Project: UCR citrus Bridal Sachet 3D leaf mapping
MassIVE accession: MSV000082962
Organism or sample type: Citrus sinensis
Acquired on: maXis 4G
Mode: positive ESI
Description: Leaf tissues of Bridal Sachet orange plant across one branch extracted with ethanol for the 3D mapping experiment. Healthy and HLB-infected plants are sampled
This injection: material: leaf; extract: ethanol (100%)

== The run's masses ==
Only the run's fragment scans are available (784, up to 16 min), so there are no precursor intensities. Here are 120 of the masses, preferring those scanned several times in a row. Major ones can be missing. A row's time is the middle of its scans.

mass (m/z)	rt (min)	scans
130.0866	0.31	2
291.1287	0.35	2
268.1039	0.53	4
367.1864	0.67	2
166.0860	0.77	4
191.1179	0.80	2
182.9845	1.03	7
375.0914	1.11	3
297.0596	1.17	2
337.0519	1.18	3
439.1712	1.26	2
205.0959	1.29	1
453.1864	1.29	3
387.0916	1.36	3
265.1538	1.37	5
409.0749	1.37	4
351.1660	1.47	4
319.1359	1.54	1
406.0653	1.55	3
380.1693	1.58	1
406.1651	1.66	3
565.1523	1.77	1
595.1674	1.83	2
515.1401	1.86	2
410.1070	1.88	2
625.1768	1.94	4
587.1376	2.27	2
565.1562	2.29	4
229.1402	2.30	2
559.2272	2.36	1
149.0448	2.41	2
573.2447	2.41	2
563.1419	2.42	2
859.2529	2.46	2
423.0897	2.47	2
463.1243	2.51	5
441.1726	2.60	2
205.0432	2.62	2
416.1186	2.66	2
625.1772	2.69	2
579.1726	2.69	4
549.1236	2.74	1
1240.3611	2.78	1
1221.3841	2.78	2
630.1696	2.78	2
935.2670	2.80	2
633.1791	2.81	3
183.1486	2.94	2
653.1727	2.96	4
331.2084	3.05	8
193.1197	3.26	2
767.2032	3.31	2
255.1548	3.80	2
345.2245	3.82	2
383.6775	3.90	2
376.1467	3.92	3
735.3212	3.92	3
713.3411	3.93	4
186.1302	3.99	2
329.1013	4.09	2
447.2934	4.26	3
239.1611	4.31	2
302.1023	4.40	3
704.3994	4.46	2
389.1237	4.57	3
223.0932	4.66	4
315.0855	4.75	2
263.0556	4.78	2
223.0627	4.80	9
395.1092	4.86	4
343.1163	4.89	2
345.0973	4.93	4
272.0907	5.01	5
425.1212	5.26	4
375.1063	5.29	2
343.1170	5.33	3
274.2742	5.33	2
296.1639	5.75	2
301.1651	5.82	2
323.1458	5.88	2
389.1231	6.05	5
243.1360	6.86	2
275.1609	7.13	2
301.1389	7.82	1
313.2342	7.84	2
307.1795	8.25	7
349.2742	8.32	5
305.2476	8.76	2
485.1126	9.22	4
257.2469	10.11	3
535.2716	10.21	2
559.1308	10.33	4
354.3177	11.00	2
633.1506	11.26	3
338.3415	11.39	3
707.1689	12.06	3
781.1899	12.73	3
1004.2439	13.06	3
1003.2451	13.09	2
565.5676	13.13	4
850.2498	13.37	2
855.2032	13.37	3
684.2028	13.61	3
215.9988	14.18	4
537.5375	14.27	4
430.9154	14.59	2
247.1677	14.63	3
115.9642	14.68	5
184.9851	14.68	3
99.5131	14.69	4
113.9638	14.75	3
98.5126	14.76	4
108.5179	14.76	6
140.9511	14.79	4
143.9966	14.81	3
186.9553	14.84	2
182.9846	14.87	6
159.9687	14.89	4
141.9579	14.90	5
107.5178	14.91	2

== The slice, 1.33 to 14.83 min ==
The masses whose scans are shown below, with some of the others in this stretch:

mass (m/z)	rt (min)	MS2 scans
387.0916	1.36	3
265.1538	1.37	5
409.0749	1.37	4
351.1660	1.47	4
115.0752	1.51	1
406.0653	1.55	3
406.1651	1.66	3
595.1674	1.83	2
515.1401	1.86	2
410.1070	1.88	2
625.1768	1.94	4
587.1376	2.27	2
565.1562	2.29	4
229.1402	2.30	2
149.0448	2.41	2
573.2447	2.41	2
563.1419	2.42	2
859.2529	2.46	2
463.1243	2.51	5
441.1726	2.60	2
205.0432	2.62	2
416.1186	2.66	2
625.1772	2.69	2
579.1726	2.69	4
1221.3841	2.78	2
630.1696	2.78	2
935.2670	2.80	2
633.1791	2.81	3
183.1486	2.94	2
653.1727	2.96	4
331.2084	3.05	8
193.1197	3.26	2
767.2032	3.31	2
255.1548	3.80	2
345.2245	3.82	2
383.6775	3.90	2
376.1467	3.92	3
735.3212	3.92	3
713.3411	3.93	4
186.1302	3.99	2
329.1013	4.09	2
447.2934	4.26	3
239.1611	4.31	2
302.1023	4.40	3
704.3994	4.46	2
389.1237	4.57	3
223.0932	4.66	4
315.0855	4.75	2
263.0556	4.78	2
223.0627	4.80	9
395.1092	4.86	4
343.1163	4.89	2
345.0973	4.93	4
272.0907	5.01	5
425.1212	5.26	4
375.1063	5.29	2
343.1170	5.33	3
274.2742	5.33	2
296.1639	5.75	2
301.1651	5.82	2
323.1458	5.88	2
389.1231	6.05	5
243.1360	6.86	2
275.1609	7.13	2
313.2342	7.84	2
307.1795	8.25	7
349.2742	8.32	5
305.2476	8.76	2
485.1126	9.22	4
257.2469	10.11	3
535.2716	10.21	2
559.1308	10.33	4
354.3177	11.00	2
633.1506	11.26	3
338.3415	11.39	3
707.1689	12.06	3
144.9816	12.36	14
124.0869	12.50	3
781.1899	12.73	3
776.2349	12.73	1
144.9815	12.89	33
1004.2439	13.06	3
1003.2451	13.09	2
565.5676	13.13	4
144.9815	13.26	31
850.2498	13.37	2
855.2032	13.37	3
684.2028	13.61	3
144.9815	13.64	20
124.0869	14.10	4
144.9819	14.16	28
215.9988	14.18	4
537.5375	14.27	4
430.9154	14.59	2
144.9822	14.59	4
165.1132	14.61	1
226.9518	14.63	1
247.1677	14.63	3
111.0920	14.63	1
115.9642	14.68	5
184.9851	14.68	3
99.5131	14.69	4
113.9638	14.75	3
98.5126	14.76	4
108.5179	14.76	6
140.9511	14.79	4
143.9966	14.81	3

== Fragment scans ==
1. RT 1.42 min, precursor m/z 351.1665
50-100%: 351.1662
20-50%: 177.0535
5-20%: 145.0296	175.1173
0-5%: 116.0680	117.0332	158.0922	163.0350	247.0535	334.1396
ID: C16H23N4O5+; most likely C16H22N4O5 as [M+H]+. No structure assigned.
Candidates for C16H22N4O5 [M+H]+, with the chance of each: COc1cc(C=CC(=O)NC(CCCNC(=N)N)C(=O)O)ccc1O (in silico): 0.18; COc1cc(C=CC(=O)O)ccc1OC(=O)C(N)CCCN=C(N)N: 0.05; COC(=Cc1ccc(O)cc1)C(=O)NC(=N)NCCCC(N)C(=O)O: 0.04; COc1cc(C=CC(=O)OC(=O)C(N)CCCN=C(N)N)ccc1O: 0.03; not listed: 0.70
Peak assignments: 351.1662 C16H23N4O5+ precursor; 334.1396 C16H20N3O5+ loss of NH3; 177.0535 C10H9O3+ loss of C6H14N4O2; 175.1173 C6H15N4O2+ loss of C10H8O3; 163.0350 C4H7N2O5+ loss of C12H16N2; 158.0922 C6H12N3O2+ loss of C10H11NO3; 117.0332 C8H5O+

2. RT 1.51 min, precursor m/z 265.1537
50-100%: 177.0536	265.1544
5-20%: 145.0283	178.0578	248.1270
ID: Feruloylputrescine, COc1cc(C=CC(=O)NCCCCN)ccc1O; C14H20N2O3, [M+H]+. No standard was run. Class: Cinnamic acids and derivatives.
Candidates for C14H20N2O3 [M+H]+, with the chance of each: Feruloylputrescine, COc1cc(C=CC(=O)NCCCCN)ccc1O: 0.99; not listed: 0.01
Peak assignments: 265.1544 C14H21N2O3+ precursor; 248.1270 C14H18NO3+ loss of NH3; 177.0536 C10H9O3+ feruloyl acylium; 145.0283 C9H5O2+

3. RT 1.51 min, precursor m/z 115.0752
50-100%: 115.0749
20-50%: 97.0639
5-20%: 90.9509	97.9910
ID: C6H11O2+; most likely C6H10O2 as [M+H]+. No structure assigned.
Candidates for C6H10O2 [M+H]+, with the chance of each: 3-hexenoic acid, CCC=CCC(=O)O: 0.06; Hexane-2,5-dione, CC(=O)CCC(C)=O: 0.04; 4-Methyl-2-pentenoic acid, CC(C)C=CC(=O)O: 0.04; Cyclopentanecarboxylic acid, O=C(O)C1CCCC1: 0.03; Gamma-Caprolactone, CCC1CCC(=O)O1: 0.03; not listed: 0.80
Peak assignments: 115.0749 C6H11O2+ precursor; 97.0639 C6H9O+ loss of H2O

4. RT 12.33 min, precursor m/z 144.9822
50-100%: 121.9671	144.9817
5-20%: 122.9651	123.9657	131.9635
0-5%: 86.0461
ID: Reads as inorganic or metal-containing ion.

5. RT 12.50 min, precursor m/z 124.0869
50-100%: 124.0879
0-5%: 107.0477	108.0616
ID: Tentative composition C6H10N3+. This scan alone may not settle the call.

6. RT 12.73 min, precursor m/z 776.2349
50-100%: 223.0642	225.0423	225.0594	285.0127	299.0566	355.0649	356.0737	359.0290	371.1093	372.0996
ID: Reads as siloxane background ion. This scan alone may not settle the call.

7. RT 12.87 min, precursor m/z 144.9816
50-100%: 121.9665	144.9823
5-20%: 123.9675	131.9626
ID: Reads as inorganic or metal-containing ion.

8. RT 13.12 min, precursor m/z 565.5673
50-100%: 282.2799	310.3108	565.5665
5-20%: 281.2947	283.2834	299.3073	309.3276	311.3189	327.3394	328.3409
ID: [M+H]+ of C36H72N2O2; probably N-[2-(hexadecanoylamino)ethyl]octadecanamide, CCCCCCCCCCCCCCCCCC(=O)NCCNC(=O)CCCCCCCCCCCCCCC or a near isomer.
Peak assignments: 565.5665 C36H73N2O2+ precursor; 310.3108 C20H40NO+; 309.3276 C20H41N2+; 299.3073 C18H39N2O+; 282.2799 C18H36NO+; 281.2947 C18H37N2+

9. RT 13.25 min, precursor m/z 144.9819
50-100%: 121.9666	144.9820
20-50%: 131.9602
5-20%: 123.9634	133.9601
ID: Reads as inorganic or metal-containing ion.

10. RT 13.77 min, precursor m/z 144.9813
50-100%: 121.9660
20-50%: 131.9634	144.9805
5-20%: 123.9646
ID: Reads as inorganic or metal-containing ion.

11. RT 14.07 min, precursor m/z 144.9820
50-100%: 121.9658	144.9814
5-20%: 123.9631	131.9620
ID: Reads as inorganic or metal-containing ion.

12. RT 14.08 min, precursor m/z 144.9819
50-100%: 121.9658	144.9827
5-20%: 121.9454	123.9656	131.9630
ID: Reads as inorganic or metal-containing ion.

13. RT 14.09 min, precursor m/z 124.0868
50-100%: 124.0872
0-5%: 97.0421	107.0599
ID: C6H10N3+; most likely C6H9N3 as [M+H]+. No structure assigned. This scan alone may not settle the call.
Candidates for C6H9N3 [M+H]+, with the chance of each: 2-amino-4,6-dimethylpyrimidine, Cc1cc(C)nc(N)n1: 0.30; benzene-1,3,5-triamine, Nc1cc(N)cc(N)c1: 0.09; 2,5-dimethylpyrimidin-4-amine, Cc1ncc(C)c(N)n1: 0.05; not listed: 0.56
Peak assignments: 124.0872 C6H10N3+ precursor; 107.0599 C6H7N2+ loss of NH3

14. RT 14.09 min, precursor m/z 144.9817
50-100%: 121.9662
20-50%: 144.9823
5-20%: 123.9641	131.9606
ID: Reads as inorganic or metal-containing ion.

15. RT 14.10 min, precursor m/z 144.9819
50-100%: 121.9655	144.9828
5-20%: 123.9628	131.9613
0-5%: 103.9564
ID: Reads as inorganic or metal-containing ion.

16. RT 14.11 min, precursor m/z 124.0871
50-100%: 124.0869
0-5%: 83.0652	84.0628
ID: Tentative composition C6H10N3+.

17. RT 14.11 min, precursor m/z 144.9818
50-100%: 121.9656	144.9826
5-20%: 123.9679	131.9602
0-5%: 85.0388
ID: Reads as inorganic or metal-containing ion.

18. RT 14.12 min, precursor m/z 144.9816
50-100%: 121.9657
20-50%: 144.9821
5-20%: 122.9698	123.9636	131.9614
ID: Reads as inorganic or metal-containing ion.

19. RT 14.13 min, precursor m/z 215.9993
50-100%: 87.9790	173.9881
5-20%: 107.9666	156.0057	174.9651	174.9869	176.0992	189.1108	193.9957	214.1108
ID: Reads as inorganic or metal-containing ion. This scan alone may not settle the call.

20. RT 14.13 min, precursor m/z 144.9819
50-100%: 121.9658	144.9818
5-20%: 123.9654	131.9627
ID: Reads as inorganic or metal-containing ion.

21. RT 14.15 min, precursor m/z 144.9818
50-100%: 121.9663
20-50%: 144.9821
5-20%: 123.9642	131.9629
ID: Reads as inorganic or metal-containing ion.

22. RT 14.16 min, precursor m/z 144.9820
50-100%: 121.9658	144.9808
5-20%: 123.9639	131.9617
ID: Reads as inorganic or metal-containing ion.

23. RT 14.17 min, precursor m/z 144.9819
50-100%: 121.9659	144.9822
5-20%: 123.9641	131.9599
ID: Reads as inorganic or metal-containing ion.

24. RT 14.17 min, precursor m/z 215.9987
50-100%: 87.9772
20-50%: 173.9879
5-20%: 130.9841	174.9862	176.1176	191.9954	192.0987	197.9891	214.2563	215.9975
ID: Reads as inorganic or metal-containing ion.

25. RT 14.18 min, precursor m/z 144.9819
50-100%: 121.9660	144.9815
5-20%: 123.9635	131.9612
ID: Reads as inorganic or metal-containing ion.

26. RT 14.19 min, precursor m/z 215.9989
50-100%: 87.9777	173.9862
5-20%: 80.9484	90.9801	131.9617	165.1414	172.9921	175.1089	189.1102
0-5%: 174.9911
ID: Reads as inorganic or metal-containing ion. This scan alone may not settle the call.

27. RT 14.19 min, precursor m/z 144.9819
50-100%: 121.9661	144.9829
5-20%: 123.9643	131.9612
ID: Reads as inorganic or metal-containing ion.

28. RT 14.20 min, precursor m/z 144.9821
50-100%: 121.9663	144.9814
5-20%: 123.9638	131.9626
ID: Reads as inorganic or metal-containing ion.

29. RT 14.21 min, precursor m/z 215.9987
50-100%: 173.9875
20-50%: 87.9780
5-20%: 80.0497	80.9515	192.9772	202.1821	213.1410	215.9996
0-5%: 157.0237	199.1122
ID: Reads as inorganic or metal-containing ion. This scan alone may not settle the call.

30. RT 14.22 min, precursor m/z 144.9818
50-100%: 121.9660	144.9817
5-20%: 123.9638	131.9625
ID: Reads as inorganic or metal-containing ion.

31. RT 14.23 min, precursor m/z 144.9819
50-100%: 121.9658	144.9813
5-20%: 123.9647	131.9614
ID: Reads as inorganic or metal-containing ion.

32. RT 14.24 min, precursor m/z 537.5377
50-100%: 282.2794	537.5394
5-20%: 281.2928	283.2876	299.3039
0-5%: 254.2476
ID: Formula candidates: C34H69N2O2+, score 0.21.

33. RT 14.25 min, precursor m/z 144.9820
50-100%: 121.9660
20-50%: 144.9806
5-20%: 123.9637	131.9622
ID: Reads as inorganic or metal-containing ion.

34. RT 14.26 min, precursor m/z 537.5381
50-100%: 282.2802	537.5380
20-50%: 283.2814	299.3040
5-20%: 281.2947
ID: [M+H]+ of C34H68N2O2; a weak lead is N-[2-(hexadecanoylamino)ethyl]hexadecanamide, CCCCCCCCCCCCCCCC(=O)NCCNC(=O)CCCCCCCCCCCCCCC or something close to it. Class: Fatty Acyls.
Peak assignments: 537.5380 C34H69N2O2+ precursor; 299.3040 C18H39N2O+; 282.2802 C18H36NO+; 281.2947 C18H37N2+

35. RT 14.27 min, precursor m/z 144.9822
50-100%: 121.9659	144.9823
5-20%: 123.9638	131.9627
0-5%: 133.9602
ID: Reads as inorganic or metal-containing ion.

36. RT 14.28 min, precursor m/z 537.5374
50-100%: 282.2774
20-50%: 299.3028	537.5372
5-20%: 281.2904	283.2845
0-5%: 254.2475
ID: [M+H]+ of C34H68N2O2; a weak lead is N-[2-(hexadecanoylamino)ethyl]hexadecanamide, CCCCCCCCCCCCCCCC(=O)NCCNC(=O)CCCCCCCCCCCCCCC or something close to it.
Peak assignments: 537.5372 C34H69N2O2+ precursor; 299.3028 C18H39N2O+; 282.2774 C18H36NO+; 254.2475 C16H32NO+

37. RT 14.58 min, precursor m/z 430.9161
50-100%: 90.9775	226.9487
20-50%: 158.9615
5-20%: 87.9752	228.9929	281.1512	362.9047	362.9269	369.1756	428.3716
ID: Reads as salt cluster ion.

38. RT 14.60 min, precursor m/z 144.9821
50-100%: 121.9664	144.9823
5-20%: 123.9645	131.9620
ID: Reads as inorganic or metal-containing ion.

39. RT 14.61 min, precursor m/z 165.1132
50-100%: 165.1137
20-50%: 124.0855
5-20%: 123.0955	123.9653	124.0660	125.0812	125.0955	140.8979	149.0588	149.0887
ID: Composition C8H13N4+; not identified further. This scan alone may not settle the call.

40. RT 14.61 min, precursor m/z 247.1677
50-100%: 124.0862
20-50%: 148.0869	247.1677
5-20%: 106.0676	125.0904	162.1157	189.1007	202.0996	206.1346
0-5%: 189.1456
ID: Tentative composition C12H19N6+.
Peak assignments: 247.1677 C12H19N6+ precursor; 148.0869 C8H10N3+ loss of C4H9N3; 124.0862 C6H10N3+ loss of C6H9N3

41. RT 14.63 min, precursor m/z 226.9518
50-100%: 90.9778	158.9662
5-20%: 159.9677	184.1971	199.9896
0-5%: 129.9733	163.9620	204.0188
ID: Reads as salt cluster ion.

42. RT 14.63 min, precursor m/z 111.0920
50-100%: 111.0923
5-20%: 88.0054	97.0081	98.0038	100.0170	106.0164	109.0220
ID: Tentative composition C6H11N2+. This scan alone may not settle the call.

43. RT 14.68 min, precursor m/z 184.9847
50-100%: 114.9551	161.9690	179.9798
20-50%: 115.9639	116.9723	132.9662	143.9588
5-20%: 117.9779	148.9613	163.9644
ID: Reads as inorganic or metal-containing ion.

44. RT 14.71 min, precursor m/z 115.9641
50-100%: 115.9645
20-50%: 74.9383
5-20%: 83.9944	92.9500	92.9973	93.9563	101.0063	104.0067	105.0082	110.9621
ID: Reads as inorganic or metal-containing ion. This scan alone may not settle the call.

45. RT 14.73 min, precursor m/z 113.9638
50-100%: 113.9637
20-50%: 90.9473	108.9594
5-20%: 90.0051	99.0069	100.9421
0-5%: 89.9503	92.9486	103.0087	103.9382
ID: Reads as inorganic or metal-containing ion.

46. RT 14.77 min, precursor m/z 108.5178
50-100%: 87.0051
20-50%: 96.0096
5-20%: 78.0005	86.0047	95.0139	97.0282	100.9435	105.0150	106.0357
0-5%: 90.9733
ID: Reads as inorganic or metal-containing ion. This scan alone may not settle the call.

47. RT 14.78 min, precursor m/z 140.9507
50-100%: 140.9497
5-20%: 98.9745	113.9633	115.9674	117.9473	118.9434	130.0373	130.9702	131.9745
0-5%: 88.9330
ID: Reads as inorganic or metal-containing ion. This scan alone may not settle the call.

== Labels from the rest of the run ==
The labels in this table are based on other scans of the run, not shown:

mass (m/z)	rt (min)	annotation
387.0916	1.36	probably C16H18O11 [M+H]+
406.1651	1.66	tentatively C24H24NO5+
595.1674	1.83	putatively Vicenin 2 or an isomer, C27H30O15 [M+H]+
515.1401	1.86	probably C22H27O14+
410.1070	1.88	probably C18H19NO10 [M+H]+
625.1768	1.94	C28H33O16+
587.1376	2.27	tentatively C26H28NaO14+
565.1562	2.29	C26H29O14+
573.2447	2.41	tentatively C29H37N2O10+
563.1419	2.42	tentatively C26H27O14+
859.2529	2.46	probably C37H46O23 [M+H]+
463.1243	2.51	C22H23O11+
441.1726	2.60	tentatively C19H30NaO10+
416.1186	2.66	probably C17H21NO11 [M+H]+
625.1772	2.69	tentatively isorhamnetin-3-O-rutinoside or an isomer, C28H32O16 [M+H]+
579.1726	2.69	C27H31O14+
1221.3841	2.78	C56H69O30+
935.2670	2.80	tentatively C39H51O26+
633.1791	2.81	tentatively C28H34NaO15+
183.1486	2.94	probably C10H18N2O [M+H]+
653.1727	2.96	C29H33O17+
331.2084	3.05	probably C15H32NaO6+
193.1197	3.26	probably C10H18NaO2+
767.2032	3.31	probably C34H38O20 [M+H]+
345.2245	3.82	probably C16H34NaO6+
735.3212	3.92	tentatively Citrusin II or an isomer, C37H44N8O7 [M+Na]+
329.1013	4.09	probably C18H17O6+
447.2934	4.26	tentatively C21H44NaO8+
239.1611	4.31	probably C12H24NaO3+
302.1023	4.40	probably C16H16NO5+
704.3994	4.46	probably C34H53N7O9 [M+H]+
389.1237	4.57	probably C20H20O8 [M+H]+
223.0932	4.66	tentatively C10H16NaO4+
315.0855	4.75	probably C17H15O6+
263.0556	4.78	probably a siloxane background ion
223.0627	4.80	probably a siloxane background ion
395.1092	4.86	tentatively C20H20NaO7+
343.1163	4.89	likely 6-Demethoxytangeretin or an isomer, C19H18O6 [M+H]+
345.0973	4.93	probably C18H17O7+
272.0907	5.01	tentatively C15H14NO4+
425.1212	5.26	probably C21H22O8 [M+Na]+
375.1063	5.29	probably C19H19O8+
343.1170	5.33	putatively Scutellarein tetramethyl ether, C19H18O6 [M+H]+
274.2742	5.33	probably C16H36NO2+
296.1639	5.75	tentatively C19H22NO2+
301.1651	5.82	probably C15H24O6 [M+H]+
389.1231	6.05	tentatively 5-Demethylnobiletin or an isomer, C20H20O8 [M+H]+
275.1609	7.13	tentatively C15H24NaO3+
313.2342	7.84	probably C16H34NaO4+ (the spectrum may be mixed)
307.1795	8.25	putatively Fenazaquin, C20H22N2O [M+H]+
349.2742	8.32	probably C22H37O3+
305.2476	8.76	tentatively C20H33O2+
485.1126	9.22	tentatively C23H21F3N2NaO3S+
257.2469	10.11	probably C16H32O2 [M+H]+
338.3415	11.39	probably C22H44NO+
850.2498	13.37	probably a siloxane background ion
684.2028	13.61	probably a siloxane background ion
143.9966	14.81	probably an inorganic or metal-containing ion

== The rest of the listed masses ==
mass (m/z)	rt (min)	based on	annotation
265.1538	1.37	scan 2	Feruloylputrescine, C14H20N2O3 [M+H]+
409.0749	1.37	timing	probably [M+Na]+ of the molecule that gives 387.0916 (C16H18O11)
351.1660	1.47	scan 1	probably C16H22N4O5 [M+H]+
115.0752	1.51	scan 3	probably C6H10O2 [M+H]+
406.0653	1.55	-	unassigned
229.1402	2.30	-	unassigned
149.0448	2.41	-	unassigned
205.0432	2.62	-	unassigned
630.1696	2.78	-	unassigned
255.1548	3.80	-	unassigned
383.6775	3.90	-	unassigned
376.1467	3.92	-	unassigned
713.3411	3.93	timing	probably [M+H]+ of the molecule that gives 735.3212 (tentatively Citrusin II or an isomer)
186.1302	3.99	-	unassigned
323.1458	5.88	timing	probably [M+Na]+ of the molecule that gives 301.1651 (C15H24O6)
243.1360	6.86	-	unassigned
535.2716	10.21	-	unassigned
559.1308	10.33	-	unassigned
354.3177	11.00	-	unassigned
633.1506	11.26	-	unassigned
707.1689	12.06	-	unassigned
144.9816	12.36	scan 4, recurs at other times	probably an inorganic or metal-containing ion (perhaps background, or a peak's tail)
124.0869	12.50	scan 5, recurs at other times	tentatively C6H10N3+ (perhaps background, or a peak's tail)
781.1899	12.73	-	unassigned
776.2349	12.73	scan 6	probably a siloxane background ion
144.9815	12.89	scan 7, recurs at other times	probably an inorganic or metal-containing ion (perhaps background, or a peak's tail)
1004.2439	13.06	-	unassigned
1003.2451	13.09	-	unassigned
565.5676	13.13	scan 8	likely N-[2-(hexadecanoylamino)ethyl]octadecanamide or an isomer, C36H72N2O2 [M+H]+, usually a lab contaminant
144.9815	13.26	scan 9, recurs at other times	probably an inorganic or metal-containing ion (perhaps background, or a peak's tail)
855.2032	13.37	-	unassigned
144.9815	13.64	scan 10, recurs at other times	probably an inorganic or metal-containing ion (perhaps background, or a peak's tail)
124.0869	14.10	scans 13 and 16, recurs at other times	probably C6H9N3 [M+H]+ (perhaps background, or a peak's tail)
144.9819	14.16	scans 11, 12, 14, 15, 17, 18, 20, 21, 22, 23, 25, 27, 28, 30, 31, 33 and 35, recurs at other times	probably an inorganic or metal-containing ion (perhaps background, or a peak's tail)
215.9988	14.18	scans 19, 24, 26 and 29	probably an inorganic or metal-containing ion
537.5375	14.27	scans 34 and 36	tentatively N-[2-(hexadecanoylamino)ethyl]hexadecanamide or an isomer, C34H68N2O2 [M+H]+, usually a lab contaminant
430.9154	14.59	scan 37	probably a salt cluster ion
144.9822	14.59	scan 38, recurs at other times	probably an inorganic or metal-containing ion (perhaps background, or a peak's tail)
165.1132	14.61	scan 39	probably C8H13N4+
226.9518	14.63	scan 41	probably a salt cluster ion
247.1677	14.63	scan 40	tentatively C12H19N6+
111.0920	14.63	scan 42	tentatively C6H11N2+
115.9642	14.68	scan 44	probably an inorganic or metal-containing ion
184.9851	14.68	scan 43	probably an inorganic or metal-containing ion
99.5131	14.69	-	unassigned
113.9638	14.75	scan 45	probably an inorganic or metal-containing ion
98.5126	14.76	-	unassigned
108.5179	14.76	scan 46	probably an inorganic or metal-containing ion
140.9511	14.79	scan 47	probably an inorganic or metal-containing ion

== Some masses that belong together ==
- At 1.36 min, 2 masses probably come from one molecule, C16H18O11: 387.0916 [M+H]+ and 409.0749 [M+Na]+.
- At 3.92 min, 2 masses probably come from one molecule, tentatively Citrusin II or an isomer (C37H44N8O7): 735.3212 [M+Na]+ and 713.3411 [M+H]+.
- At 5.82 min, 2 masses probably come from one molecule, C15H24O6: 301.1651 [M+H]+ and 323.1458 [M+Na]+.